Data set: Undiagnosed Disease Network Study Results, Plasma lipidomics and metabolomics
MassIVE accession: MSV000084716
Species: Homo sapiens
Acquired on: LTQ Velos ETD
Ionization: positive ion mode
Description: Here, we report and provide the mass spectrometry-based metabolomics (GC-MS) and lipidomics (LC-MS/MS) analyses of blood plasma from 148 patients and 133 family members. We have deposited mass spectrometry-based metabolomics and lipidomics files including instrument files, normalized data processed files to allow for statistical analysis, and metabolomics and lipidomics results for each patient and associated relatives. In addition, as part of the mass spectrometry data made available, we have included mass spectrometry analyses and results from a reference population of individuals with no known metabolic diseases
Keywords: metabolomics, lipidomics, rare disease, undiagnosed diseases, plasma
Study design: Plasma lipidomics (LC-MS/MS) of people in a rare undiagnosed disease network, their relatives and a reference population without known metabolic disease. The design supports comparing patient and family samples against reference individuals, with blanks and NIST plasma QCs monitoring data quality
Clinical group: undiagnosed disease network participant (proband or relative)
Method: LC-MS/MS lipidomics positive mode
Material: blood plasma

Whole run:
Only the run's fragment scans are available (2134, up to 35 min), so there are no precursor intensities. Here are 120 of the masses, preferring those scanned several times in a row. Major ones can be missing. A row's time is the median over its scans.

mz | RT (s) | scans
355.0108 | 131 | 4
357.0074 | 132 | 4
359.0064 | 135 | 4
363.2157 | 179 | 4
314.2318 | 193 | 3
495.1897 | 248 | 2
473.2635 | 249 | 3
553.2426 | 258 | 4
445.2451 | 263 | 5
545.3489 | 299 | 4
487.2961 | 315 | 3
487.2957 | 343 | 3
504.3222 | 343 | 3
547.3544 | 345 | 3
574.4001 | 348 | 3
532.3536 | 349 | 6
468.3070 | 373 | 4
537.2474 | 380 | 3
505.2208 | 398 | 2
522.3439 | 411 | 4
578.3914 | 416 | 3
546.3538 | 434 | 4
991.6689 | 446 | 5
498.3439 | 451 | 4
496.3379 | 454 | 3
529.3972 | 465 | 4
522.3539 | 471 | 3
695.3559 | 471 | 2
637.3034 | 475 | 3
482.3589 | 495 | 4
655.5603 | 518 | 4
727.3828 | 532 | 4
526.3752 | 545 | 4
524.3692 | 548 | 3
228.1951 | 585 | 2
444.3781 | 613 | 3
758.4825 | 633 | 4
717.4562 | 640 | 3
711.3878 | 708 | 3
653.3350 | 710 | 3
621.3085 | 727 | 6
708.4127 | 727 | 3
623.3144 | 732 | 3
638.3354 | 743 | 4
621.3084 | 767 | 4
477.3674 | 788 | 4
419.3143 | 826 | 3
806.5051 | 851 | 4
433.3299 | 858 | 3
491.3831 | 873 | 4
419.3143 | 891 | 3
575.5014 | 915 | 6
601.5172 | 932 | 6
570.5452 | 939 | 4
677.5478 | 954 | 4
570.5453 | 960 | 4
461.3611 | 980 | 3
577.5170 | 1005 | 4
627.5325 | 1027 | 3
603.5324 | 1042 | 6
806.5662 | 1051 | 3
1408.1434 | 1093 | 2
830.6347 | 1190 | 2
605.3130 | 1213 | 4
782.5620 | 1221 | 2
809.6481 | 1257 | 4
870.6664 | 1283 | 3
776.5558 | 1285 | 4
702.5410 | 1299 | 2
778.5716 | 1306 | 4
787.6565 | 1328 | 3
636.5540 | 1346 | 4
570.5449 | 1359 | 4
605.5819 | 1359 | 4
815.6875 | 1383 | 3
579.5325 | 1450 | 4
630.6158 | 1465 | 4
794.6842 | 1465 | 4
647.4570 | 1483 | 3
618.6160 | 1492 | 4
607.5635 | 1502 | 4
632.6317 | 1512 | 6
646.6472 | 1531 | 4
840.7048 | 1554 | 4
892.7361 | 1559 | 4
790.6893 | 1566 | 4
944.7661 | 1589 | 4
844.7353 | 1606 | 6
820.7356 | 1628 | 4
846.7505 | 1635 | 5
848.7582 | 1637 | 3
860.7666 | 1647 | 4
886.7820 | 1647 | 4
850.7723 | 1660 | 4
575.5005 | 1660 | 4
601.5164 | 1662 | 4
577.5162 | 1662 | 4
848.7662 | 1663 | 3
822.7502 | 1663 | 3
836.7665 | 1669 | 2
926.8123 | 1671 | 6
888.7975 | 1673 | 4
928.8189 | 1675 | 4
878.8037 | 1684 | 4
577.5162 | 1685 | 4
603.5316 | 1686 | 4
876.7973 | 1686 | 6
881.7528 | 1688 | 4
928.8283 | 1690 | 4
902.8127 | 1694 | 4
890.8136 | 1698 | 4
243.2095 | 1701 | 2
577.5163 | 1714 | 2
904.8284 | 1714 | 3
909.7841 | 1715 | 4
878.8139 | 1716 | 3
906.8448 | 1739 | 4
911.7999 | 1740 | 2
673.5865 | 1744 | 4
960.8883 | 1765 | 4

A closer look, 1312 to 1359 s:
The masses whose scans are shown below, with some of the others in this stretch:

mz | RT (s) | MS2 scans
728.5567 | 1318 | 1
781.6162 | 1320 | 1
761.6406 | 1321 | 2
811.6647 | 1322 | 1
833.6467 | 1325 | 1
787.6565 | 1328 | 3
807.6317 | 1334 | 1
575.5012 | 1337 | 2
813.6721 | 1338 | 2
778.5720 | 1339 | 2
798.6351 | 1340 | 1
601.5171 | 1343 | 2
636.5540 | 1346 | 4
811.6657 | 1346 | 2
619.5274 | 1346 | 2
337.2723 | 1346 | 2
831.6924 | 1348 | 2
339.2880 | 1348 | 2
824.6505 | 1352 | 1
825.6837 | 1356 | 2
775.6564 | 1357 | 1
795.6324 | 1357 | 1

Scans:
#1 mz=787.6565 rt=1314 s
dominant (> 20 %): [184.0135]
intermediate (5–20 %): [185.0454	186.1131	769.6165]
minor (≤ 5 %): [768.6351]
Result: A weak lead: SM 40:2;O2, C45H89N2O6P, [M+H]+. The selected precursor is its M+2 isotope peak.

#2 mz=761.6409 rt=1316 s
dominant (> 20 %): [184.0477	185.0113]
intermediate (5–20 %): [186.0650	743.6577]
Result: Tentative composition C43H88N2O6P+. The selected precursor is its M+2 isotope peak.

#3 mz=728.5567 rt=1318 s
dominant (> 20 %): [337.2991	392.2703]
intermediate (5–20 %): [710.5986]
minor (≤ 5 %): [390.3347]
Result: Tentative composition C41H79NO7P+.

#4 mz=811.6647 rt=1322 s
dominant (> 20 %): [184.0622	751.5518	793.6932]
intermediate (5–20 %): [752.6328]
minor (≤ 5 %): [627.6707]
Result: Likely formula C47H91N2O6P ([M+H]+, ion C47H92N2O6P+). This scan alone may not settle the call.
Fragment ions:
- 184.0622 = C11H8N2O+•

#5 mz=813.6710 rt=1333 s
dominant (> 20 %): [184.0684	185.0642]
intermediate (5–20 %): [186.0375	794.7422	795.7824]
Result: Tentative composition C47H92N2O6P+. The selected precursor is its M+2 isotope peak.

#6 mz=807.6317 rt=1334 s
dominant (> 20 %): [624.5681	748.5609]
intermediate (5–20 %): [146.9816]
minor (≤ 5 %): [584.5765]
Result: A weak lead: SM 40:2;O2, C45H89N2O6P, [M+Na]+.
Fragment ions:
- 146.9816 = C2H5NaO4P+
- 748.5609 = C42H80NNaO6P+ (loss of C3H9N)

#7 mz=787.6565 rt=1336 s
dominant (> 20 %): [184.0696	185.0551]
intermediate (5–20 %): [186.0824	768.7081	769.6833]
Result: Tentative composition C45H90N2O6P+. The selected precursor is its M+2 isotope peak.

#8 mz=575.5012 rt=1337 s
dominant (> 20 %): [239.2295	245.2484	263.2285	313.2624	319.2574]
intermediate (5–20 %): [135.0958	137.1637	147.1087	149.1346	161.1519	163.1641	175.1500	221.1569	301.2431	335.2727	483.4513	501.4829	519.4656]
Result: Composition C37H67O4+; not identified further. This scan alone may not settle the call. Some main peaks are unassigned, so the spectrum may be mixed.

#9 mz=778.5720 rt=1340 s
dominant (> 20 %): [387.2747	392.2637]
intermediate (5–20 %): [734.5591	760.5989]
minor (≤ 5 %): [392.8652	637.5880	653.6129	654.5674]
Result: Composition C45H81NO7P+; not identified further. This scan alone may not settle the call.

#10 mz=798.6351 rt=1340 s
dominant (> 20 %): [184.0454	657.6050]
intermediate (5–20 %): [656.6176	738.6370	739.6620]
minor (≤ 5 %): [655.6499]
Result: Tentative composition C46H89NO7P+. This scan alone may not settle the call.

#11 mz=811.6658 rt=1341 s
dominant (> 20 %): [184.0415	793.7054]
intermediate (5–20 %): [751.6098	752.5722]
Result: Composition C47H92N2O6P+; not identified further. This scan alone may not settle the call. Some main peaks are unassigned, so the spectrum may be mixed.

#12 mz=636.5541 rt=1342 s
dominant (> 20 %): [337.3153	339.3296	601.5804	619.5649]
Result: Tentative composition C39H74NO5+. This scan alone may not settle the call. Some main peaks are unassigned, so the spectrum may be mixed.

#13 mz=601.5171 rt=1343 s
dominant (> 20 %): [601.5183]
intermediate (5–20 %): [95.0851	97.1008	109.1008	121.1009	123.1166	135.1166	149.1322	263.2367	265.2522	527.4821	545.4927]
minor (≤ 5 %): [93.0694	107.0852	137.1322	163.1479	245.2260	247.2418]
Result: Tentative composition C39H69O4+.
Fragment ions:
- 93.0694 = C7H9+
- 95.0851 = C7H11+
- 97.1008 = C7H13+
- 107.0852 = C8H11+
- 109.1008 = C8H13+
- 121.1009 = C9H13+
- 123.1166 = C9H15+
- 135.1166 = C10H15+
- 137.1322 = C10H17+
- 149.1322 = C11H17+
- 163.1479 = C12H19+
- 245.2260 = C18H29+
- 247.2418 = C18H31+
- 263.2367 = C18H31O+
- 265.2522 = C18H33O+
- 527.4821 = C36H63O2+ (loss of C3H6O2)
- 545.4927 = C36H65O3+ (loss of C3H4O)
- 601.5183 = C39H69O4+ precursor

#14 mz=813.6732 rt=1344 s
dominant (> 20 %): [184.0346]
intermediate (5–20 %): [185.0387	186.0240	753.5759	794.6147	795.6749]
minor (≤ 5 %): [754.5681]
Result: Tentative composition C47H92N2O6P+. The selected precursor is its M+2 isotope peak.

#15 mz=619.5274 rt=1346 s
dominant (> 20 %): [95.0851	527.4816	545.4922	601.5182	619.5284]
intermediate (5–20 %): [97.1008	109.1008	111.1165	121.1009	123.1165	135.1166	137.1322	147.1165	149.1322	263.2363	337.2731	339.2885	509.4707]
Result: Likely formula C39H70O5 ([M+H]+, ion C39H71O5+).
Fragment ions:
- 95.0851 = C7H11+
- 97.1008 = C7H13+
- 109.1008 = C8H13+
- 111.1165 = C8H15+
- 121.1009 = C9H13+
- 123.1165 = C9H15+
- 135.1166 = C10H15+
- 137.1322 = C10H17+
- 147.1165 = C11H15+
- 149.1322 = C11H17+
- 263.2363 = C18H31O+
- 337.2731 = C21H37O3+
- 339.2885 = C21H39O3+
- 509.4707 = C36H61O+
- 527.4816 = C36H63O2+ (loss of C3H8O3)
- 545.4922 = C36H65O3+ (loss of C3H6O2)
- 601.5182 = C39H69O4+ (loss of H2O)
- 619.5284 = C39H71O5+ precursor

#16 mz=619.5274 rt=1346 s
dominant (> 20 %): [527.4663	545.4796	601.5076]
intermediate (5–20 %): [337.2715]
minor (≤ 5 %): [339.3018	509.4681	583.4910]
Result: Tentative composition C39H71O5+. This scan alone may not settle the call.

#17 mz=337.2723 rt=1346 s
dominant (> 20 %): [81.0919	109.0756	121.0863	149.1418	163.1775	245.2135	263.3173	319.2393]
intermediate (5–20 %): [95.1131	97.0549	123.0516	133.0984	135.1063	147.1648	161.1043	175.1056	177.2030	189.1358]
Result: Composition C21H37O3+; not identified further. This scan alone may not settle the call. Some main peaks are unassigned, so the spectrum may be mixed.

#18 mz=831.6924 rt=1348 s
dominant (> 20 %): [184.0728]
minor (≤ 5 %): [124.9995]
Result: Likely formula C47H95N2O7P ([M+H]+, ion C47H96N2O7P+).
Fragment ions:
- 124.9995 = C2H6O4P+
- 184.0728 = C5H15NO4P+

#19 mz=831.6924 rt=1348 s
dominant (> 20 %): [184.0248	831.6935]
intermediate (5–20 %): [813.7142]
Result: Likely formula C47H95N2O7P ([M+H]+, ion C47H96N2O7P+). This scan alone may not settle the call.

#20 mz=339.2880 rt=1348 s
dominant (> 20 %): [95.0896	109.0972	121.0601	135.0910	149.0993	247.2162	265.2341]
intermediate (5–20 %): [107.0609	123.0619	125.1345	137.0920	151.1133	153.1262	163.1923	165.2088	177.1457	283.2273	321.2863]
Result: Composition C21H39O3+; not identified further. This scan alone may not settle the call. Some main peaks are unassigned, so the spectrum may be mixed.

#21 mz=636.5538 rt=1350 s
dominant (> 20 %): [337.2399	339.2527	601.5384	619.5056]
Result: Comes out with scan 15, and the two masses fit one molecule, C39H70O5, as [M+H]+ there and [M+NH4]+ here. That would make the ion C39H74NO5+.

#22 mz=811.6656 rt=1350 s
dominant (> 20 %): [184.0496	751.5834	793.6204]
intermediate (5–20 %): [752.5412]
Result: Likely formula C47H91N2O6P ([M+H]+, ion C47H92N2O6P+). Class: Sphingolipids. This scan alone may not settle the call.
Fragment ions:
- 751.5834 = C44H82NO6P+•

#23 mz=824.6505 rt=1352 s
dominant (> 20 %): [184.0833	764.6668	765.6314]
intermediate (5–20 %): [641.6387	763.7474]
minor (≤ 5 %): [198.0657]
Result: Tentative composition C48H91NO7P+. This scan alone may not settle the call.

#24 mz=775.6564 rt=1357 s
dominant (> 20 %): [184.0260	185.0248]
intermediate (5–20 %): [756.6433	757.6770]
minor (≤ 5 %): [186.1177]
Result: Tentative composition C44H90N2O6P+. The selected precursor is its M+2 isotope peak.

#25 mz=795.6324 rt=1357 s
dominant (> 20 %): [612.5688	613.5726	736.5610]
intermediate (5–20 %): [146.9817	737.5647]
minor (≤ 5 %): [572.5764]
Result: Likely formula C44H89N2O6P ([M+Na]+, ion C44H89N2NaO6P+). Class: Sphingolipids.
Fragment ions:
- 146.9817 = C2H5NaO4P+
- 736.5610 = C41H80NNaO6P+ (loss of C3H9N)

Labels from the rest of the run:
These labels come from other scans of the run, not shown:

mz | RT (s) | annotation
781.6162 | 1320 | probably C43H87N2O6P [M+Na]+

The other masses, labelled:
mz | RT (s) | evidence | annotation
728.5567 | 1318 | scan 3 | tentatively C41H79NO7P+
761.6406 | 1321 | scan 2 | perhaps an isotope peak of C43H88N2O6P+
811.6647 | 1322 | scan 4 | probably C47H91N2O6P [M+H]+
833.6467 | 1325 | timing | probably [M+Na]+ of the molecule that gives 811.6647 (C47H91N2O6P)
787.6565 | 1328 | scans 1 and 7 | perhaps an isotope peak of C45H90N2O6P+
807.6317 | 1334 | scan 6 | tentatively SM 40:2;O2, C45H89N2O6P [M+Na]+
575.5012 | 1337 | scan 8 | probably C37H67O4+ (the spectrum may be mixed)
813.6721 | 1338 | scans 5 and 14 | perhaps an isotope peak of C47H92N2O6P+
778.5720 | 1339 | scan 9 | probably C45H81NO7P+
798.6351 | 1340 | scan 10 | tentatively C46H89NO7P+
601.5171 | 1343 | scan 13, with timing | probably [M+H-H2O]+ of the molecule that gives 619.5274 (C39H70O5)
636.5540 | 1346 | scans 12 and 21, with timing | probably [M+NH4]+ of the molecule that gives 619.5274 (C39H70O5)
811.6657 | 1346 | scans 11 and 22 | probably C47H91N2O6P [M+H]+
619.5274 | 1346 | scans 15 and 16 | probably C39H70O5 [M+H]+
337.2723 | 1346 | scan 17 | probably C21H37O3+ (the spectrum may be mixed)
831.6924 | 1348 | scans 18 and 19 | probably C47H95N2O7P [M+H]+
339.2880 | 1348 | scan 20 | probably C21H39O3+ (the spectrum may be mixed)
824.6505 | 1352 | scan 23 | tentatively C48H91NO7P+
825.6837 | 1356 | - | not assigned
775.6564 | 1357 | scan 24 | perhaps an isotope peak of C44H90N2O6P+
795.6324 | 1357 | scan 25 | probably C44H89N2O6P [M+Na]+

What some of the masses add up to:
- At 1322 s, 2 masses probably come from one molecule, C47H91N2O6P: 811.6647 [M+H]+ and 833.6467 [M+Na]+.
- At 1346 s, 3 masses probably come from one molecule, C39H70O5: 619.5274 [M+H]+, 636.5540 [M+NH4]+ and 601.5171 [M+H-H2O]+.